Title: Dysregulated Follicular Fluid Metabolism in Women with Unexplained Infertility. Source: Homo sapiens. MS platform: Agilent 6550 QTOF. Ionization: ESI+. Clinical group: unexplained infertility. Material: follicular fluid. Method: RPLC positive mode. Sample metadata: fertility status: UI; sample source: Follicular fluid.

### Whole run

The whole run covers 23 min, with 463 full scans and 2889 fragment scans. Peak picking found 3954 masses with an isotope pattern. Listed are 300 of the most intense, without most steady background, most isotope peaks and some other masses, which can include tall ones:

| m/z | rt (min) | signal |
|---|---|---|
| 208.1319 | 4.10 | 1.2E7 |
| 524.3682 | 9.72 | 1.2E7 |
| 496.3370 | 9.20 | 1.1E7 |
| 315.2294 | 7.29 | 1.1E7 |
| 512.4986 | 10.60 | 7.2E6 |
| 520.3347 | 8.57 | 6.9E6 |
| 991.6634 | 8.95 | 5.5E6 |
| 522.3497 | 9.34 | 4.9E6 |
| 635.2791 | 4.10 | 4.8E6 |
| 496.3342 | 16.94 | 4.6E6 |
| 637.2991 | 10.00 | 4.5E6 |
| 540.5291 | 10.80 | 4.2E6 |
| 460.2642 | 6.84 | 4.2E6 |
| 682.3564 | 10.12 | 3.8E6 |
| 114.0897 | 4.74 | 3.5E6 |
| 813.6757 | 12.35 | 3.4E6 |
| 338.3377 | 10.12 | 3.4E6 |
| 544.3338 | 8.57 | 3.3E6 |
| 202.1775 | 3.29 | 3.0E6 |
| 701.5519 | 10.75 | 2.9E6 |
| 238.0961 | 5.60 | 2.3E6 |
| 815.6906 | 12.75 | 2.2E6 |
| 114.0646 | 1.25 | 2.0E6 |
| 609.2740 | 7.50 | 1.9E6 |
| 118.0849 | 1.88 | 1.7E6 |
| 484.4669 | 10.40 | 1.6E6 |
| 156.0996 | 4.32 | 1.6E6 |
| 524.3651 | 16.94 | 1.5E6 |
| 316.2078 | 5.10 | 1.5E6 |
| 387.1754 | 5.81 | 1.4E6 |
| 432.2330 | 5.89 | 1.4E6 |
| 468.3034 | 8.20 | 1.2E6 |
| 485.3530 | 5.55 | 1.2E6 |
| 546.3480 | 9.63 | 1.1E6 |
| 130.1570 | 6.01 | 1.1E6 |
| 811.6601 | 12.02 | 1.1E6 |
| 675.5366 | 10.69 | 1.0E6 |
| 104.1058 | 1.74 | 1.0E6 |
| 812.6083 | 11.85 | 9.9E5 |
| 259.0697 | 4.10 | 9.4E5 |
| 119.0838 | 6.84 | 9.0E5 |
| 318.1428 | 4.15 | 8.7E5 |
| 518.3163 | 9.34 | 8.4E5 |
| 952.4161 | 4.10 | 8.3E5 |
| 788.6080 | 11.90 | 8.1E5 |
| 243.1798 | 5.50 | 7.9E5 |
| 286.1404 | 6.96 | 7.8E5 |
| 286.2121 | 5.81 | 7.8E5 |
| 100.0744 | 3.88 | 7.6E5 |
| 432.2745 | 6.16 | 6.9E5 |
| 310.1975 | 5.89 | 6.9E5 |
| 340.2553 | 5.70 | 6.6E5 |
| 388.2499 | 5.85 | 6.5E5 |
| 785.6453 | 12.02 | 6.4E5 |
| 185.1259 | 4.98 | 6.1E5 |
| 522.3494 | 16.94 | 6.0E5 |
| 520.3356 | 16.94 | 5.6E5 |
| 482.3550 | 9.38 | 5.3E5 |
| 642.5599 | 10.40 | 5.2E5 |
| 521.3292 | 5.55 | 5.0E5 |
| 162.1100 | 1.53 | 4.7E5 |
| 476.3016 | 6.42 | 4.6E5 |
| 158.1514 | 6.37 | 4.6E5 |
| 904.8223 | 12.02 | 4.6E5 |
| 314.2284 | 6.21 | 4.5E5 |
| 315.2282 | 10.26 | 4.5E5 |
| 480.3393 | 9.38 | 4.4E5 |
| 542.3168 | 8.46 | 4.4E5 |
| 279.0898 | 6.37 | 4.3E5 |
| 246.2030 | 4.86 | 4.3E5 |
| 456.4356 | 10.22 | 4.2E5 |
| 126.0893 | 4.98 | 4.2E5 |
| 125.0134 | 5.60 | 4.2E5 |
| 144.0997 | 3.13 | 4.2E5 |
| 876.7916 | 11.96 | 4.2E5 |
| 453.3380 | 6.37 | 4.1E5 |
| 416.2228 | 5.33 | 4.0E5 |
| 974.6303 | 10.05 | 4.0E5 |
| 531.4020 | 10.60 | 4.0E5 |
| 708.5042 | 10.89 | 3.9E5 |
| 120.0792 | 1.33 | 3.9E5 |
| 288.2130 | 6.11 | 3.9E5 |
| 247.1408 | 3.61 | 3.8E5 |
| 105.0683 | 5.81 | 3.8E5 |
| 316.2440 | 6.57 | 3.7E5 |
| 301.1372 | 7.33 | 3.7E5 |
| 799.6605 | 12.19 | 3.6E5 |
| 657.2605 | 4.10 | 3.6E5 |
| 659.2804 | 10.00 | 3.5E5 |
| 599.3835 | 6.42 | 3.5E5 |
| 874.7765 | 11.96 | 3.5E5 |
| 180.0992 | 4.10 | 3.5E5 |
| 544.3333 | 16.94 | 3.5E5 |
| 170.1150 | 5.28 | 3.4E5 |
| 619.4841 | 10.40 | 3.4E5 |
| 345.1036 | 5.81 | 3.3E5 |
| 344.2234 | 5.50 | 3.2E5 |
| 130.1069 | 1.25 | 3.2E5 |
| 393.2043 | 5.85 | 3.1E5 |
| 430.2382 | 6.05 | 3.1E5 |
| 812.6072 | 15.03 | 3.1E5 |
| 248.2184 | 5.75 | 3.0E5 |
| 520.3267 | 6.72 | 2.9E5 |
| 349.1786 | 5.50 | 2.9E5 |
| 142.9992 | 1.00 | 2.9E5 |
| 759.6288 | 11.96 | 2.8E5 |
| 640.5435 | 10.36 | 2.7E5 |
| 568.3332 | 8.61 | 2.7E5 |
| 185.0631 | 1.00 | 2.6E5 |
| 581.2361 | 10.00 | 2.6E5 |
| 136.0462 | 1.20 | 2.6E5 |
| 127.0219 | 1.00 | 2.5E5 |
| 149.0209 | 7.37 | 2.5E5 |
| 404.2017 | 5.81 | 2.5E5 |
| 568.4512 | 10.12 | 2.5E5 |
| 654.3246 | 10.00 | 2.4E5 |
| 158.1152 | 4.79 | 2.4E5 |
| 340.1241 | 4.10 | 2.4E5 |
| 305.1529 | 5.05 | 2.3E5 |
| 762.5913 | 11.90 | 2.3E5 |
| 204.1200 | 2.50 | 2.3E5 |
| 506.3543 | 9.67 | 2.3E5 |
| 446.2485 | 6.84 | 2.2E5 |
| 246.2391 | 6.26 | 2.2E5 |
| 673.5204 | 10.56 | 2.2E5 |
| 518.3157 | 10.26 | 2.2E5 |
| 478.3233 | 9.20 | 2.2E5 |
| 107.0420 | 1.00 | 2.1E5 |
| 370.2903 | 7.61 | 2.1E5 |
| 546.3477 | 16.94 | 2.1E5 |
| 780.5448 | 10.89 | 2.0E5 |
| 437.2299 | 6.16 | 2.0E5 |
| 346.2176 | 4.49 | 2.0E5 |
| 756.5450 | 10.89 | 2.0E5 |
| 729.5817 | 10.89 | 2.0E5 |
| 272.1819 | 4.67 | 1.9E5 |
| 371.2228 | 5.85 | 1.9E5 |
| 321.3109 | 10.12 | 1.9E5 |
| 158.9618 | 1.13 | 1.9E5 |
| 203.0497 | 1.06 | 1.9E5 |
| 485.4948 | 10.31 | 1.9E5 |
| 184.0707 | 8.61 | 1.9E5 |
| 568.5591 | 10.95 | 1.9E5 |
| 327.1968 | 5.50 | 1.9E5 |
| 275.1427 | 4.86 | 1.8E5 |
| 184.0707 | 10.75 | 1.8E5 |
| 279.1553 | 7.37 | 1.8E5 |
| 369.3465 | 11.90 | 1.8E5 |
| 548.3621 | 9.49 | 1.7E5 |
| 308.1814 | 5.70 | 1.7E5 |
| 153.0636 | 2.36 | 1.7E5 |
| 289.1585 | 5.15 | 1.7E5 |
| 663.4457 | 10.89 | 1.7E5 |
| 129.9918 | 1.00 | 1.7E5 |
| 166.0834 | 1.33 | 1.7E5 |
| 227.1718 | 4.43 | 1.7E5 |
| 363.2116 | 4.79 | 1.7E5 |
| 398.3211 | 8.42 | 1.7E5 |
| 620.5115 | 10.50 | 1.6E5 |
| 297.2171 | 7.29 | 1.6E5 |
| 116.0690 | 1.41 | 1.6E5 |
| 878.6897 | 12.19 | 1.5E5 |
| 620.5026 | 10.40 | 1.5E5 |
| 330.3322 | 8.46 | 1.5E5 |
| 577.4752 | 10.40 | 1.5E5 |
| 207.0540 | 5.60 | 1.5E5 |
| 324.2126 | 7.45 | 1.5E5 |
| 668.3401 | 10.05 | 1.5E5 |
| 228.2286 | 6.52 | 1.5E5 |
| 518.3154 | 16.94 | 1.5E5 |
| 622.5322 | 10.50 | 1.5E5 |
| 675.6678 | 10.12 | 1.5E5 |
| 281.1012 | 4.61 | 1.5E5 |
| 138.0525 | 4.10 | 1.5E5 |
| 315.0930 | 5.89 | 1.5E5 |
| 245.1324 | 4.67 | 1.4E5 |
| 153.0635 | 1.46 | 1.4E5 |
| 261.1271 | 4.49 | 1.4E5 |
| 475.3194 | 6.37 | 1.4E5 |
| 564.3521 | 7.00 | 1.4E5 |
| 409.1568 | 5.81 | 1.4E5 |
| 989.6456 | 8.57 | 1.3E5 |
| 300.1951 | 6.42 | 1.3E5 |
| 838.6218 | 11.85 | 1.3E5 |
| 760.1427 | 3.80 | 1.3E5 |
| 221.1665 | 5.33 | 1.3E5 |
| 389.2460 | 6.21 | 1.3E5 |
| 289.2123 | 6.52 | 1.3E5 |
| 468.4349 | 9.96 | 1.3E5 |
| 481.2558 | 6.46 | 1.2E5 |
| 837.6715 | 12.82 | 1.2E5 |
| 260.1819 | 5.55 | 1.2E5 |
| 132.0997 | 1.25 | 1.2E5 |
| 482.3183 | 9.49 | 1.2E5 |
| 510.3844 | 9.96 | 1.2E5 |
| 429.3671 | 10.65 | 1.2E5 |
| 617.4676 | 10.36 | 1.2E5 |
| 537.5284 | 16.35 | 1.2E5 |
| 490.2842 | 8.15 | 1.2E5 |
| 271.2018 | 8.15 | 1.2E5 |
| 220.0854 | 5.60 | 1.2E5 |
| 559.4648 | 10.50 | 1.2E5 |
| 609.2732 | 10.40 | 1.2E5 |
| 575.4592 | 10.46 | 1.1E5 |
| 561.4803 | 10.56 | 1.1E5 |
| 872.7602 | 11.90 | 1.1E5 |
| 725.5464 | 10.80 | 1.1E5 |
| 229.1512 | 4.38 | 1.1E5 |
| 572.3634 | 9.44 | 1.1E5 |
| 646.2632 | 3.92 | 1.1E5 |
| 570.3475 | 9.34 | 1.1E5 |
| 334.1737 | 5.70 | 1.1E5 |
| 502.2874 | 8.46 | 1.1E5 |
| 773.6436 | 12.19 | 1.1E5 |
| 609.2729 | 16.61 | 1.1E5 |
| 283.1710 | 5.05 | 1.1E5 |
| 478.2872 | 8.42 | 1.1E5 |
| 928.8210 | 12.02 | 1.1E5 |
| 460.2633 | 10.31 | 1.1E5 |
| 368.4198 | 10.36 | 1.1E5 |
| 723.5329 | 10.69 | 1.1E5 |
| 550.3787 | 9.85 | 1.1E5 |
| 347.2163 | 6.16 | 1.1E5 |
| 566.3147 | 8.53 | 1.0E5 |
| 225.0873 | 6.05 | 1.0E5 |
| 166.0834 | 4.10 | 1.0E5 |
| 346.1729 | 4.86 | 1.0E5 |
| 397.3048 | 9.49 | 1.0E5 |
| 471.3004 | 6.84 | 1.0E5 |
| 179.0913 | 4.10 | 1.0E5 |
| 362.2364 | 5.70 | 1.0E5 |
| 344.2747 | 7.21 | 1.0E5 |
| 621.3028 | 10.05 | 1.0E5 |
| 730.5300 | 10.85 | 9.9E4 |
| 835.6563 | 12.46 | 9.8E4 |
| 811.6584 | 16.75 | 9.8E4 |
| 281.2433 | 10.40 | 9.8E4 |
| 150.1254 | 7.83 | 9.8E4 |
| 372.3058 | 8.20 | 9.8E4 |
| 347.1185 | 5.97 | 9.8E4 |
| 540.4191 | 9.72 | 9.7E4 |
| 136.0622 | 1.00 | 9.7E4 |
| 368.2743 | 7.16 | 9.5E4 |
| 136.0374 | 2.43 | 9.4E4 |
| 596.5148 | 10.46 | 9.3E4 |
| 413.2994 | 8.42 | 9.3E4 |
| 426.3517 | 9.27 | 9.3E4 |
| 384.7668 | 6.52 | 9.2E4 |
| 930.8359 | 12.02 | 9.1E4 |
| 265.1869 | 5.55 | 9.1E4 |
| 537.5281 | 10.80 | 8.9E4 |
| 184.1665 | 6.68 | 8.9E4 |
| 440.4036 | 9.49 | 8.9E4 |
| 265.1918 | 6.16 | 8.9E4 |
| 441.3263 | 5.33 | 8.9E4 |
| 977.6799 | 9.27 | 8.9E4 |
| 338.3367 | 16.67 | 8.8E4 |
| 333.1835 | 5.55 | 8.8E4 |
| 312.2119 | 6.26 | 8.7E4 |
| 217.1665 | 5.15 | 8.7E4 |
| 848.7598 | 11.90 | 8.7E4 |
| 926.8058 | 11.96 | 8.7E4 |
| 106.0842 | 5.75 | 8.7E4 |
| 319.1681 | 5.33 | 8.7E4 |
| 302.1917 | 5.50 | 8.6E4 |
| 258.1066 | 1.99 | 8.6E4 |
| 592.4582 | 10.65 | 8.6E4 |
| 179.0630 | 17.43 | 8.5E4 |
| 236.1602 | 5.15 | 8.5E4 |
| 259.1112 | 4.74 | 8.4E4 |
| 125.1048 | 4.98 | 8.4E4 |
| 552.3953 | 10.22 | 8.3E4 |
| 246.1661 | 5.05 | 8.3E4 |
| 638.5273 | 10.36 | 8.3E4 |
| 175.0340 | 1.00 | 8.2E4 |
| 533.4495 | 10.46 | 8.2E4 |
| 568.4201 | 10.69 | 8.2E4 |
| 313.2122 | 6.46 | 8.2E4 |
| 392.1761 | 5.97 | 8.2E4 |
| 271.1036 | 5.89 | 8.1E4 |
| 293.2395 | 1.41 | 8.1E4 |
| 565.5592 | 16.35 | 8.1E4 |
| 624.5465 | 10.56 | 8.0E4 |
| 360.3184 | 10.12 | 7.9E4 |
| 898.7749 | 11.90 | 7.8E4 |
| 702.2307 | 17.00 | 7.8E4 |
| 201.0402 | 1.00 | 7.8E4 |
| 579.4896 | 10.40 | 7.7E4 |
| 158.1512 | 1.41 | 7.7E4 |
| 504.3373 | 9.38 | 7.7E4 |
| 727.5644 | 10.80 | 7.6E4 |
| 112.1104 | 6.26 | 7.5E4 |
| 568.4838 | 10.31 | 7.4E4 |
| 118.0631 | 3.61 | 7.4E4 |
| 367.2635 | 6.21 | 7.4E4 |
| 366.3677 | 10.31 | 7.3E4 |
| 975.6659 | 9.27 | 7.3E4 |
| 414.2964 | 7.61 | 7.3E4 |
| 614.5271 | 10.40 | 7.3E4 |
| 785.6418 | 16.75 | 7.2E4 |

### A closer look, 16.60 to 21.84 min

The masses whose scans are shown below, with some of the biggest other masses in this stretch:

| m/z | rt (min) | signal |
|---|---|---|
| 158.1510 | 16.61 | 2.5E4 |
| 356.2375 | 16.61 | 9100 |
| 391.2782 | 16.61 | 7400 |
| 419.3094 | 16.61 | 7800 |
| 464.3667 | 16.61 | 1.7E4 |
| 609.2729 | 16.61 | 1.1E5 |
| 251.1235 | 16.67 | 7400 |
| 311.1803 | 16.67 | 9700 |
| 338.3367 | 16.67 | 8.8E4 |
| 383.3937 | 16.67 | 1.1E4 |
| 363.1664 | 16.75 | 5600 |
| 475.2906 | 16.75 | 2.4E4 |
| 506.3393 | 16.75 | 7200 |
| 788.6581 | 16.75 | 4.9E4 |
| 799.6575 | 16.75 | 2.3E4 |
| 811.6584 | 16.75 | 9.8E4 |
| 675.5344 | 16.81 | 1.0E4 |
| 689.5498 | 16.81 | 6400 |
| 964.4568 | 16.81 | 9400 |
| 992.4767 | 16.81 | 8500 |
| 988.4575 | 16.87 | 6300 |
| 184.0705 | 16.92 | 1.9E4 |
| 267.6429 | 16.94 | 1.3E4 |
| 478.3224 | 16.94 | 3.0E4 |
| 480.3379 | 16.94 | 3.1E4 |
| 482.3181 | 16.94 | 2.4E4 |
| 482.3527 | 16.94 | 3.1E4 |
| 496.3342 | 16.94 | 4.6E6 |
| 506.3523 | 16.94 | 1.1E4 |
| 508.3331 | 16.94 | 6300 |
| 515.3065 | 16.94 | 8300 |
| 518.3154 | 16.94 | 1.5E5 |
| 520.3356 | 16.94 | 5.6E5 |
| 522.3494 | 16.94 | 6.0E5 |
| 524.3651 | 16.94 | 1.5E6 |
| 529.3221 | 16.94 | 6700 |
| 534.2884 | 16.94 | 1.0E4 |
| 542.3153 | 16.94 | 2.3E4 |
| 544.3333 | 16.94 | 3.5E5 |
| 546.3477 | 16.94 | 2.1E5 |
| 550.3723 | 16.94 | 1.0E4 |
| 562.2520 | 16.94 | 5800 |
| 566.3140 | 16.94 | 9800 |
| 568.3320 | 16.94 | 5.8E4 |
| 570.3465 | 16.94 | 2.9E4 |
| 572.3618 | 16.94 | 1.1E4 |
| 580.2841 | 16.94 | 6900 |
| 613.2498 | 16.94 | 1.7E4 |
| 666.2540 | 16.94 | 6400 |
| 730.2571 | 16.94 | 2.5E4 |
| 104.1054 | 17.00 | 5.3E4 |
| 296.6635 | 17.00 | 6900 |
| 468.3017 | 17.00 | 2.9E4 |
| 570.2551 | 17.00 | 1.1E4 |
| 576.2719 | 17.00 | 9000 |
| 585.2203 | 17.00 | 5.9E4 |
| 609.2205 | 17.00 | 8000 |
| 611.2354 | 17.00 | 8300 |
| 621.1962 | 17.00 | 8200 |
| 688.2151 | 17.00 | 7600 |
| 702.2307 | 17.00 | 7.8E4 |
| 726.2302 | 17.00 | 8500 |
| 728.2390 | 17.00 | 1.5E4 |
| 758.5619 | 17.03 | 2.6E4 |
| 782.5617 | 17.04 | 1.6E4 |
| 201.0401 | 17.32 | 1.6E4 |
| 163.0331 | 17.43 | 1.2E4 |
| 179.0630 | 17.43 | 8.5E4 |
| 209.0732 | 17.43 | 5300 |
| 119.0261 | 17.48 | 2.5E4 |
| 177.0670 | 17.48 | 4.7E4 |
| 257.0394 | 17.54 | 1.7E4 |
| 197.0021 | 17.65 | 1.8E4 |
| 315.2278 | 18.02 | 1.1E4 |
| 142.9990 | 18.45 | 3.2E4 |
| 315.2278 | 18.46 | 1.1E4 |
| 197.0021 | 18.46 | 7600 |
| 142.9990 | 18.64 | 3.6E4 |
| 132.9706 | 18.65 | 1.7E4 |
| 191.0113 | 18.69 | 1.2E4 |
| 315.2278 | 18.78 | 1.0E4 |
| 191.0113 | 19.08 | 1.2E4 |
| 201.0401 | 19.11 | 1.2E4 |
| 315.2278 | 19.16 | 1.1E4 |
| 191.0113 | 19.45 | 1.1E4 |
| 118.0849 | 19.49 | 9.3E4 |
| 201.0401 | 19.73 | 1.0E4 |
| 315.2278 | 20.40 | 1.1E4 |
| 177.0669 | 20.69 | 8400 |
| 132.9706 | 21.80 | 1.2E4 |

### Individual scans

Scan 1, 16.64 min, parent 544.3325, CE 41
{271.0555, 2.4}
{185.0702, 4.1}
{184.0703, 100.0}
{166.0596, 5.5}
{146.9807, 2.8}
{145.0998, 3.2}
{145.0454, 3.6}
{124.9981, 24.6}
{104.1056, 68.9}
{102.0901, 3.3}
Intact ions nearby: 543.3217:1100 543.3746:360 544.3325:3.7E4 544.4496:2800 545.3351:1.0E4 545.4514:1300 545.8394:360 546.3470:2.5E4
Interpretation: Fragments: 124.9981 C2H6O4P+, 104.1056 C5H14NO+. Composition C28H51NO7P+; not identified further.

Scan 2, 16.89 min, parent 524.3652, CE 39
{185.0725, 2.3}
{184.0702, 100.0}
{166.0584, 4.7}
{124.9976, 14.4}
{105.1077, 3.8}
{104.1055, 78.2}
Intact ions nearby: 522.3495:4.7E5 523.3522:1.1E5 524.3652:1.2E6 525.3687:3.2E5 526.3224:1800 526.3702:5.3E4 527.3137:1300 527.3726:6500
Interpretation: LPC 18:0, C26H54NO7P, [M+H]+; lysophosphatidylcholine by its class-specific fragments. The spectrum gives chain length, not branching or attachment site.

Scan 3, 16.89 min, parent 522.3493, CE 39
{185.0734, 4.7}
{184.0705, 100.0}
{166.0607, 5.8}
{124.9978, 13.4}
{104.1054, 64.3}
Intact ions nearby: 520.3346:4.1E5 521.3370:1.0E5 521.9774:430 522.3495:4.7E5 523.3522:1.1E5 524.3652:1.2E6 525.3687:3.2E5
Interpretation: Fragments: 166.0607 C5H13NO3P+, 104.1054 C5H14NO+. lysophosphatidylcholine; LPC 18:1; C26H52NO7P; [M+H]+.

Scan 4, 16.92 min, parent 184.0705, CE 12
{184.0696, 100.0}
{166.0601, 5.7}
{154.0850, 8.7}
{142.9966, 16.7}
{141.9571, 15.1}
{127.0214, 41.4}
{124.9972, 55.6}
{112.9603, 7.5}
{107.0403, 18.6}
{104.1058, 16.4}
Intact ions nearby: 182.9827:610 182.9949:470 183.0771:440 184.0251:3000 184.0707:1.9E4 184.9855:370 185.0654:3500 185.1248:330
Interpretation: Mass differences fit H2O to 166.0601, C3H9N to 124.9972, HPO3 to 104.1058. Small ions: 104.1058 C5H14NO+.

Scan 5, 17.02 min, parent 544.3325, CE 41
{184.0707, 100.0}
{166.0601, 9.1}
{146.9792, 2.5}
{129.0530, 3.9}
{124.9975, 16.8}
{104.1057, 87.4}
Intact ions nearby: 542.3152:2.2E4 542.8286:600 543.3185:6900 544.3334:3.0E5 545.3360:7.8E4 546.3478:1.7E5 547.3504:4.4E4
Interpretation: Comes out with scan 3, and the two masses fit one molecule, C26H52NO7P, as [M+H]+ there and [M+Na]+ here. Without that clue: Probably LPC 20:4, C28H50NO7P, as [M+H]+. Confidence 0.88.

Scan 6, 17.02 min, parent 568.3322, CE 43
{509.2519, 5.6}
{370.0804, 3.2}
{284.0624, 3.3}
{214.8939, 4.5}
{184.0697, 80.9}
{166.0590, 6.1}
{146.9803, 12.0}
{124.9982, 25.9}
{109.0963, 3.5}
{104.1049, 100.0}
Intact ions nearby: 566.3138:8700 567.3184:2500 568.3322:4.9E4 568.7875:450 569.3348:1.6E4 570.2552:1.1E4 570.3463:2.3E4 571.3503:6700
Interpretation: Comes out with scan 2, and together they fit one molecule, C26H54NO7P, as [M+H]+ there and [M+2Na-H]+ here. Without that clue: Composition C28H52NNaO7P+; not identified further. Confidence 0.98. Likely class: Glycerophospholipids. This ion alone may not settle the call.

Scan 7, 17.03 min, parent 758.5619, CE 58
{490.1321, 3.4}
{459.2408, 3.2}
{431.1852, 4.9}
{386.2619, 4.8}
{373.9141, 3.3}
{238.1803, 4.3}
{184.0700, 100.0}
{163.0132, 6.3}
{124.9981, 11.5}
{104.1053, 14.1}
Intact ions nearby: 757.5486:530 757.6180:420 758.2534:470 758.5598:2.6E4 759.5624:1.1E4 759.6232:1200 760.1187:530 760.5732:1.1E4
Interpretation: Composition C42H81NO8P+; not identified further. This scan alone may not settle the call.

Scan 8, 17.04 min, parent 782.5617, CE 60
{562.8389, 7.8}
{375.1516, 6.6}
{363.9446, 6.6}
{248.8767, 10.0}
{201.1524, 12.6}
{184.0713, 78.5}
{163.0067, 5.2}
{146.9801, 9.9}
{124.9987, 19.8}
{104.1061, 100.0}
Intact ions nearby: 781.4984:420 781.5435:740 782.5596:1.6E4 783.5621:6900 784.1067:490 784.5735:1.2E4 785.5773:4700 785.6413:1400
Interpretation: Ion C44H81NO8P+, likely [M+H]+ of C44H80NO8P; structure open. Confidence 0.76. Likely class: Glycerophospholipids.

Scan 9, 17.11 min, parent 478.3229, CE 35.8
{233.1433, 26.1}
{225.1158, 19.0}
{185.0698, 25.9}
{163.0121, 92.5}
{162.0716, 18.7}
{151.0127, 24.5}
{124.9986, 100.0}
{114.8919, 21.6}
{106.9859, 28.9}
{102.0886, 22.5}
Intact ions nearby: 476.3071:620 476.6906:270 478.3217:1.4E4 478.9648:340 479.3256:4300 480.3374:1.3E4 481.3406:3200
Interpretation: Ion formula probably C24H49NO6P+. This ion alone may not settle the call.

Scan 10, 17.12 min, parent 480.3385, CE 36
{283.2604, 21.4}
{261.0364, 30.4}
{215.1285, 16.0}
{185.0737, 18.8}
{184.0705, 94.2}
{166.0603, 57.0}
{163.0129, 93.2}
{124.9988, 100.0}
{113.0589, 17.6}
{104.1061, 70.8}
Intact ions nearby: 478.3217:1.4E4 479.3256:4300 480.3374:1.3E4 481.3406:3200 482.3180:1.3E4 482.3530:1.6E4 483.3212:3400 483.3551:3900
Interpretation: Fragment formulas: 283.2604 C18H35O2+, 124.9988 C2H6O4P+, 113.0589 C6H9O2+, 104.1061 C5H14NO+. Ion C24H51NO6P+, likely [M+H]+ of C24H50NO6P; structure open. Confidence 0.94. Likely class: Glycerophospholipids.

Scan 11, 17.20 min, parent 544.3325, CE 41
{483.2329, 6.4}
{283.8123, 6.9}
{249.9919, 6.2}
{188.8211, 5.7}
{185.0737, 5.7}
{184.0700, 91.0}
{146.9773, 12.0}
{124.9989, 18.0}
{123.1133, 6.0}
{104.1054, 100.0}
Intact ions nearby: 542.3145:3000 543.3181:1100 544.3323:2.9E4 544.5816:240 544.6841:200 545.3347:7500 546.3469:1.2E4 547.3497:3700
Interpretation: This mass peaks at the same time as that of scan 3, and together they fit one molecule, C26H52NO7P, as [M+H]+ there and [M+Na]+ here. Going by this scan only: Probably LPC 20:4, C28H50NO7P, as [M+H]+. This scan alone may not settle the call. Confidence 0.75.

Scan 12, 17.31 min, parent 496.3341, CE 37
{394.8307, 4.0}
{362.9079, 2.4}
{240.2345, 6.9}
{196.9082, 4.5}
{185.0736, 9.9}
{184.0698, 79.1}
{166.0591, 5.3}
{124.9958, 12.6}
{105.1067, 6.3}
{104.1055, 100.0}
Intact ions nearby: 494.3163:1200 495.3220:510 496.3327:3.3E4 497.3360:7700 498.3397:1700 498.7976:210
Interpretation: Ion formula probably C24H51NO7P+. This ion alone may not settle the call. Confidence 0.54.

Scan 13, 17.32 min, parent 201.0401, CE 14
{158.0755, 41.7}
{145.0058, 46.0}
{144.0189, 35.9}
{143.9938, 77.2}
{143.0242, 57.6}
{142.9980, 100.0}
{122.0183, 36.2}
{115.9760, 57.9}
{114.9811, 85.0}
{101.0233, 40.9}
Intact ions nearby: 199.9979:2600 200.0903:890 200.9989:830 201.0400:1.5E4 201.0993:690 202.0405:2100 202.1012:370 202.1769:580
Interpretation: Small ions: 101.0233 C4H5O3+.

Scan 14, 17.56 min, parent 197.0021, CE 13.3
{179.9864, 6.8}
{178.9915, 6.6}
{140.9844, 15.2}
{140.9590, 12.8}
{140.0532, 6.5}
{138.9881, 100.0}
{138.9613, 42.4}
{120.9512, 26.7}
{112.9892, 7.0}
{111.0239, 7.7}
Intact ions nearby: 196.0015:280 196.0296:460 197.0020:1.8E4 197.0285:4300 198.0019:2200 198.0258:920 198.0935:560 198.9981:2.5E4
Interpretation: Likely inorganic or metal-containing ion. This scan alone may not settle the call. Confidence 0.78.

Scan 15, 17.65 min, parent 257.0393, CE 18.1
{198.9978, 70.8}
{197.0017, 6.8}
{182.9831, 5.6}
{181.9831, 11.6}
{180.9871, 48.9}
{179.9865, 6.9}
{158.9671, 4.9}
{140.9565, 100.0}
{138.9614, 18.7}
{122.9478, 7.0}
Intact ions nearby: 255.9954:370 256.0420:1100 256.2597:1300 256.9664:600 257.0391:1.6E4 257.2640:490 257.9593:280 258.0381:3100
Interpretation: Candidate ion formulas, none certain: C10H13N2O2S2+, score 0.58; C7H14O8P+, score 0.13. Assuming C10H13N2O2S2+: fragments: 198.9978 C7H7N2OS2+, 140.9565 C4HN2S2+.

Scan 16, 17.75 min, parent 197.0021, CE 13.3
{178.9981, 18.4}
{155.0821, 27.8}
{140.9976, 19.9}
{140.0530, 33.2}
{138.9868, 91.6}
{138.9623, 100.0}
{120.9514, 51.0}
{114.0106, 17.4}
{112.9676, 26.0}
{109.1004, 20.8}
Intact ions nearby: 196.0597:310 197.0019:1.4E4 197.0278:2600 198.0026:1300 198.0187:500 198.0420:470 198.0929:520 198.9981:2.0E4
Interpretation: Unassigned.

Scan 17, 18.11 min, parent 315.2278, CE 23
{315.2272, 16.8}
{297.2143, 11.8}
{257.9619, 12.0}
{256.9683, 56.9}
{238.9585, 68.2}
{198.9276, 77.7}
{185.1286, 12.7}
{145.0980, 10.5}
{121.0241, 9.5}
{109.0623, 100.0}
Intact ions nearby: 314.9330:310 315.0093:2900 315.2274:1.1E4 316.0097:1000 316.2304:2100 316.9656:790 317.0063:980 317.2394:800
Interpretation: Unknown.

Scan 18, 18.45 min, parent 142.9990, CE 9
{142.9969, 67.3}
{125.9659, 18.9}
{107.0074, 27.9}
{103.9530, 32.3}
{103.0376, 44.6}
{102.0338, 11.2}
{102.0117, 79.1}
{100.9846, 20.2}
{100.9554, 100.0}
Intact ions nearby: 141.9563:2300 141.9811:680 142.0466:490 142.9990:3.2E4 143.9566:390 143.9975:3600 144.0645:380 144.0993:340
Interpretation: Likely inorganic or metal-containing ion. This scan alone may not settle the call. Confidence 0.78.

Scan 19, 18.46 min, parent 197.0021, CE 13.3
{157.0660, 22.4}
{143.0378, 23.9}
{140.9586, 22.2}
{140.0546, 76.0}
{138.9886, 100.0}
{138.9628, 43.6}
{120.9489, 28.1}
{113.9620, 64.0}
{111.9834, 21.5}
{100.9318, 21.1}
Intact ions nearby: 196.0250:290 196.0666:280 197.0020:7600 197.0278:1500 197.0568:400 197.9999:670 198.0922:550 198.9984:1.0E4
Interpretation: Unknown.

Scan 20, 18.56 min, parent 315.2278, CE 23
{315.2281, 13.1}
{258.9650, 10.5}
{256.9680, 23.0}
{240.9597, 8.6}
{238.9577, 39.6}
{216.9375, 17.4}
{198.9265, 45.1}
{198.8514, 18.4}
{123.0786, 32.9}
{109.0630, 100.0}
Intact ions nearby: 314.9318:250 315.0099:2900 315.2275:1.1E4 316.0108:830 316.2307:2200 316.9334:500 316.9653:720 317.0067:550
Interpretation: Not annotated.

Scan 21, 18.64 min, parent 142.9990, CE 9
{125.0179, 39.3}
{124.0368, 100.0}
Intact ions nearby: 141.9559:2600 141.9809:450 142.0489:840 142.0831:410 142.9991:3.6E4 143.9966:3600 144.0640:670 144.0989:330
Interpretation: Likely inorganic or metal-containing ion. This scan alone may not settle the call. Confidence 0.68.

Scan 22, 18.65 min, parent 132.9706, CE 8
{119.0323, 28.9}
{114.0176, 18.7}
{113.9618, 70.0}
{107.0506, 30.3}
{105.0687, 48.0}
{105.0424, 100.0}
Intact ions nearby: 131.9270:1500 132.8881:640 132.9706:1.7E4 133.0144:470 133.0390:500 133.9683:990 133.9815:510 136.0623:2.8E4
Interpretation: Unknown.

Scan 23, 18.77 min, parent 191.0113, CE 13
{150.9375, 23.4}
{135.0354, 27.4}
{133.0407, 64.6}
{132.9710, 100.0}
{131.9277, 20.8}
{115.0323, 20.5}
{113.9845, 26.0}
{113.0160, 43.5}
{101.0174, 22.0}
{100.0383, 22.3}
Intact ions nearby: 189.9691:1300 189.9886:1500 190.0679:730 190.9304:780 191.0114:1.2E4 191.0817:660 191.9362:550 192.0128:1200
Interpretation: Small ions: 100.0383 C4H6NO2+.

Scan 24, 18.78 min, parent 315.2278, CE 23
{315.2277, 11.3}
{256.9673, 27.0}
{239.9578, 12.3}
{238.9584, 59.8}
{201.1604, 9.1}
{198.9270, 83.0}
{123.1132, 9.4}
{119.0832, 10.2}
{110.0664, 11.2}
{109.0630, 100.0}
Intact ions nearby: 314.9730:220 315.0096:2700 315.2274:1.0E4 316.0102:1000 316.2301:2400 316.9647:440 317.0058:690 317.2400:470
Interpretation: No confident match or formula.

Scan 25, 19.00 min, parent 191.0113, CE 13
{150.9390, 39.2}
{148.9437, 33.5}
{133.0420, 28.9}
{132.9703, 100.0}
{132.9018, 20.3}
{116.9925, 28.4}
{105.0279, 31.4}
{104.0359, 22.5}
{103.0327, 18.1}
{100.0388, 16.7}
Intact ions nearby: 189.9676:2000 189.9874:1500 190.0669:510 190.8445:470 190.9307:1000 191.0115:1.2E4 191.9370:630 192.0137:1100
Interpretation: Small ions: 100.0388 C4H6NO2+.

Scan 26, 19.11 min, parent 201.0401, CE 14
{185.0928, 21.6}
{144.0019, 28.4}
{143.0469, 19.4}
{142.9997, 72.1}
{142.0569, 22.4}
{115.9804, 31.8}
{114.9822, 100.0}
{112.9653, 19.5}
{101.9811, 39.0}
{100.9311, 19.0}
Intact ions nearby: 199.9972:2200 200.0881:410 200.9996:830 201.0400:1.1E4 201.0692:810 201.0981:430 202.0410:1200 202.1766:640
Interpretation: Unknown.

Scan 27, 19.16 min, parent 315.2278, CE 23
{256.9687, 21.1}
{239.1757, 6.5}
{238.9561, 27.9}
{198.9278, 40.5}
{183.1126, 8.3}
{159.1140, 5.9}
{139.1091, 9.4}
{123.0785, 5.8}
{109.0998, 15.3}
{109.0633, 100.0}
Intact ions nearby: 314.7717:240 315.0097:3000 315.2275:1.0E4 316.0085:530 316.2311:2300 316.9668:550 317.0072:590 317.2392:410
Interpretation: Peaks explained: 123.0785 C8H11O+, 109.0998 C8H13+, 109.0633 C7H9O+. [M+H]+ of C21H30O2, probably progesterone, CC(=O)C1CCC2C3CCC4=CC(=O)CCC4(C)C3CCC12C. Confidence 0.79. Likely class: Steroids and steroid derivatives.
Possible structures for C21H30O2 [M+H]+ (probability):
progesterone, CC(=O)C1CCC2C3CCC4=CC(=O)CCC4(C)C3CCC12C (0.79)
none of these (0.21)

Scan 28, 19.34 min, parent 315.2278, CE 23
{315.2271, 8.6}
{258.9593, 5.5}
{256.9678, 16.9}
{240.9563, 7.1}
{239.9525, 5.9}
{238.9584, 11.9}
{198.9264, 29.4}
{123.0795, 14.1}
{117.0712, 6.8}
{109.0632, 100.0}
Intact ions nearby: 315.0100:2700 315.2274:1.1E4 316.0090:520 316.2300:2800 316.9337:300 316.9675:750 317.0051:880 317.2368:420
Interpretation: Assigned product ions: 123.0795 C8H11O+, 109.0632 C7H9O+. [M+H]+ of C21H30O2, probably progesterone, CC(=O)C1CCC2C3CCC4=CC(=O)CCC4(C)C3CCC12C. Confidence 0.79. Likely class: Steroids and steroid derivatives.
Possible structures for C21H30O2 [M+H]+ (probability):
progesterone, CC(=O)C1CCC2C3CCC4=CC(=O)CCC4(C)C3CCC12C (0.79)
none of these (0.21)

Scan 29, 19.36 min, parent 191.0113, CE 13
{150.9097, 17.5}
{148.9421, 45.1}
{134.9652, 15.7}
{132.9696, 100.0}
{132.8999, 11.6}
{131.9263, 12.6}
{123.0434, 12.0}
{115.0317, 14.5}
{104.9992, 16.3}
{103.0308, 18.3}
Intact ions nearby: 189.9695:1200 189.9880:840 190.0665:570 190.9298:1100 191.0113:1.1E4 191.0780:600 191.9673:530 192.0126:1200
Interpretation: Small ions: 123.0434 C7H7O2+.

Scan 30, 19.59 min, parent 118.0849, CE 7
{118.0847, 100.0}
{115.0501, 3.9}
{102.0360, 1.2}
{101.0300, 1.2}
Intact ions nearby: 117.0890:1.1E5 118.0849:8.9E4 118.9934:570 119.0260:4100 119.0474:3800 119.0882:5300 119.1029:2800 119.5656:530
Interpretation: Ion formula probably C5H12NO2+.

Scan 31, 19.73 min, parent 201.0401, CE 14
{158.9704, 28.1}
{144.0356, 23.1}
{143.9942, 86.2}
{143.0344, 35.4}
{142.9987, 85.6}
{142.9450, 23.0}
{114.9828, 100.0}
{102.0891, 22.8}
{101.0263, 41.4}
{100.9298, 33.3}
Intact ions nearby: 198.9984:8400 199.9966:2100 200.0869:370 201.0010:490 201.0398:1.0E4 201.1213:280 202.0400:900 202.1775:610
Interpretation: Unassigned.

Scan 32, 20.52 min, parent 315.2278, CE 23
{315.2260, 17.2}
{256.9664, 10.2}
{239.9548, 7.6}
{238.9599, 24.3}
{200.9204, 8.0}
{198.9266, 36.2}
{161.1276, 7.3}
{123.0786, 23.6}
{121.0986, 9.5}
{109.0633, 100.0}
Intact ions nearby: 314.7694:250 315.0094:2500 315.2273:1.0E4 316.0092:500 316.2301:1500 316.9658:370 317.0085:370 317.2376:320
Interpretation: Fragments: 123.0786 C8H11O+, 109.0633 C7H9O+. [M+H]+ of C21H30O2, probably progesterone, CC(=O)C1CCC2C3CCC4=CC(=O)CCC4(C)C3CCC12C. Confidence 0.77. Likely class: Steroids and steroid derivatives.
Possible structures for C21H30O2 [M+H]+ (probability):
progesterone, CC(=O)C1CCC2C3CCC4=CC(=O)CCC4(C)C3CCC12C (0.77)
none of these (0.23)

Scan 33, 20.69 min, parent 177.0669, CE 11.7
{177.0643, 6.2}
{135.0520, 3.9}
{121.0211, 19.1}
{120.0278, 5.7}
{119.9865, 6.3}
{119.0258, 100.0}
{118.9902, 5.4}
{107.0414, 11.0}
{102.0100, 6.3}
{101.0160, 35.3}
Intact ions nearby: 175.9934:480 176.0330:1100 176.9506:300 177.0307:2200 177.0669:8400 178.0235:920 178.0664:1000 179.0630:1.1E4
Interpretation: Candidate ion formulas, none certain: C6H13N2O2S+, score 0.08.

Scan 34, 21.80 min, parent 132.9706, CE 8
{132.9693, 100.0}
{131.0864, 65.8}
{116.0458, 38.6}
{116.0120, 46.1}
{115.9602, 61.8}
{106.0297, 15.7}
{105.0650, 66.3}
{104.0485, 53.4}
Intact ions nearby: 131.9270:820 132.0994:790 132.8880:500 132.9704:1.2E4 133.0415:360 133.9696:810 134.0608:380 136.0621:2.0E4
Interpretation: No confident match or formula.

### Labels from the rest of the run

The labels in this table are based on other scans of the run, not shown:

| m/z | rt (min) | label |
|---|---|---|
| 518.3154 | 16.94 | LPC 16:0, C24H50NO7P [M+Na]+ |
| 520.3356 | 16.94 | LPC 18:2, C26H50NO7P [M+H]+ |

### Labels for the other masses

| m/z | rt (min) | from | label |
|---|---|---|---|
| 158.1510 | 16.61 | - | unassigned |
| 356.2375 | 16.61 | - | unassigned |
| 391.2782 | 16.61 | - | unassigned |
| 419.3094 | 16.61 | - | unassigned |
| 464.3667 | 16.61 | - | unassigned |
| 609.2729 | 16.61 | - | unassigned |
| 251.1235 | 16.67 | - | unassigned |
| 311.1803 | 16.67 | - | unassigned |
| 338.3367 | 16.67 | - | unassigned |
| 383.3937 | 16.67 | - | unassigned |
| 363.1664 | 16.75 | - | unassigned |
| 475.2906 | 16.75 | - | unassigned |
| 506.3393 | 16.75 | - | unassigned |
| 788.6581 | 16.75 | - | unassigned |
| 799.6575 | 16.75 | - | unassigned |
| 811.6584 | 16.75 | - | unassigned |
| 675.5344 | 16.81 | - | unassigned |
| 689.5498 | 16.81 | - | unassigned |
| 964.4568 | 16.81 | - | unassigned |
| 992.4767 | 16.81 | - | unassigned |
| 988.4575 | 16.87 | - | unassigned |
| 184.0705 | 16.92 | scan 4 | unassigned |
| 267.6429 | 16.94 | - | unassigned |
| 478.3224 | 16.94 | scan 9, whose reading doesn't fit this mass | unassigned |
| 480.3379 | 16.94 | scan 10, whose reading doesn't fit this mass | unassigned |
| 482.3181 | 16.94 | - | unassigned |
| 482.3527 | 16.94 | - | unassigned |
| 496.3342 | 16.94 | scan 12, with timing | probably [M+H]+ of the molecule that gives 518.3154 (LPC 16:0) |
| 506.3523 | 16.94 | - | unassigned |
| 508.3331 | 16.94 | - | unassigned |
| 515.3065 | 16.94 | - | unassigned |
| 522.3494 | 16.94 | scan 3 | LPC 18:1, C26H52NO7P [M+H]+ |
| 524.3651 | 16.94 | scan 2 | LPC 18:0, C26H54NO7P [M+H]+ |
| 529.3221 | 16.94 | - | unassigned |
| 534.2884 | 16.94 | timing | probably [M+K]+ of the molecule that gives 518.3154 (LPC 16:0) |
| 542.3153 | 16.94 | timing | probably [M+Na]+ of the molecule that gives 520.3356 (LPC 18:2) |
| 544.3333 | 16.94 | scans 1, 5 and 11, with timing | likely LPC 20:4, C28H50NO7P [M+H]+, though it may just be [M+Na]+ of the molecule that gives 522.3494 (LPC 18:1) |
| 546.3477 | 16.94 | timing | probably [M+Na]+ of the molecule that gives 524.3651 (LPC 18:0) |
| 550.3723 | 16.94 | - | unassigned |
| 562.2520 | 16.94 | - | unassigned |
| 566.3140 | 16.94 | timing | probably [M+2Na-H]+ of the molecule that gives 522.3494 (LPC 18:1) |
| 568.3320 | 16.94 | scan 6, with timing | probably C28H52NNaO7P+, though it may just be [M+2Na-H]+ of the molecule that gives 524.3651 (LPC 18:0) |
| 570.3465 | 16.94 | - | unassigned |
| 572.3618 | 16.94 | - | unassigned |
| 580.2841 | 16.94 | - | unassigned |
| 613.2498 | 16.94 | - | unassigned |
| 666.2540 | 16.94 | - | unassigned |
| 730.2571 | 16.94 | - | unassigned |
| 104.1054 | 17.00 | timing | probably an in-source fragment of the molecule that gives 524.3651 (LPC 18:0) |
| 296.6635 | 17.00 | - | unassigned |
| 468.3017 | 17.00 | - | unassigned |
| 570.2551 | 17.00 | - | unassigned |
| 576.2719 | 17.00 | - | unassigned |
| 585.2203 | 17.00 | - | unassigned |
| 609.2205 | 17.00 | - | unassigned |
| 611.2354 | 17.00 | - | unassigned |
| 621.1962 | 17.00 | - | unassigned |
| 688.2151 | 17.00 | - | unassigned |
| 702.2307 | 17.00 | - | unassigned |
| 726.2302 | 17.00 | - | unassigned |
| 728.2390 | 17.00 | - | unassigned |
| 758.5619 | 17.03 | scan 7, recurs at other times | probably C42H81NO8P+ (perhaps background, or a peak's tail) |
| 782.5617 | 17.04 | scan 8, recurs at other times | probably C44H80NO8P [M+H]+ (perhaps background, or a peak's tail) |
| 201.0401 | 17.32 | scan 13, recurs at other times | unassigned (perhaps background, or a peak's tail) |
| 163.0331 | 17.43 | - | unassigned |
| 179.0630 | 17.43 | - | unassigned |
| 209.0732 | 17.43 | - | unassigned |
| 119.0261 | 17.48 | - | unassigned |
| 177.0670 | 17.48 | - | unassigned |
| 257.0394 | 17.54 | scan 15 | unassigned |
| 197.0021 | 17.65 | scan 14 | probably an inorganic or metal-containing ion |
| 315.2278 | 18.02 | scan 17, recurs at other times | unassigned (perhaps background, or a peak's tail) |
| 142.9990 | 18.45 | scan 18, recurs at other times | probably an inorganic or metal-containing ion (perhaps background, or a peak's tail) |
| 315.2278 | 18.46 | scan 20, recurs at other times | unassigned (perhaps background, or a peak's tail) |
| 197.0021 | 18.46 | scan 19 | unassigned |
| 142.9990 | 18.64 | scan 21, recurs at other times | probably an inorganic or metal-containing ion (perhaps background, or a peak's tail) |
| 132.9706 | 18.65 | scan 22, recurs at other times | unassigned (perhaps background, or a peak's tail) |
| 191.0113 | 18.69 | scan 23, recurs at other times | unassigned (perhaps background, or a peak's tail) |
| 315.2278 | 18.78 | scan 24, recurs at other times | unassigned (perhaps background, or a peak's tail) |
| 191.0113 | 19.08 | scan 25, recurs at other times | unassigned (perhaps background, or a peak's tail) |
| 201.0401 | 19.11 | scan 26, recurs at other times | unassigned (perhaps background, or a peak's tail) |
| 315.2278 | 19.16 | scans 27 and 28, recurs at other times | likely progesterone, C21H30O2 [M+H]+ (perhaps background, or a peak's tail) |
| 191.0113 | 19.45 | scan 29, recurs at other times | unassigned (perhaps background, or a peak's tail) |
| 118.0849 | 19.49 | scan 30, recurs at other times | tentatively C5H12NO2+ (perhaps background, or a peak's tail) |
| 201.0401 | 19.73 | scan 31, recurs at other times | unassigned (perhaps background, or a peak's tail) |
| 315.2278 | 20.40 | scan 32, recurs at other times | likely progesterone, C21H30O2 [M+H]+ (perhaps background, or a peak's tail) |
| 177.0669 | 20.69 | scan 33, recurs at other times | unassigned (perhaps background, or a peak's tail) |
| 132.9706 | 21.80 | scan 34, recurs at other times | unassigned (perhaps background, or a peak's tail) |

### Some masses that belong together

- At 16.94 min, 3 masses probably come from one molecule, LPC 18:0 (C26H54NO7P): 524.3651 [M+H]+, 546.3477 [M+Na]+ and 104.1054 fragment.
- At 16.94 min, 2 masses probably come from one molecule, LPC 18:1 (C26H52NO7P): 522.3494 [M+H]+ and 566.3140 [M+2Na-H]+.
- At 16.94 min, 2 masses probably come from one molecule, LPC 18:2 (C26H50NO7P): 520.3356 [M+H]+ and 542.3153 [M+Na]+.
- At 16.94 min, 3 masses probably come from one molecule, LPC 16:0 (C24H50NO7P): 518.3154 [M+Na]+, 496.3342 [M+H]+ and 534.2884 [M+K]+.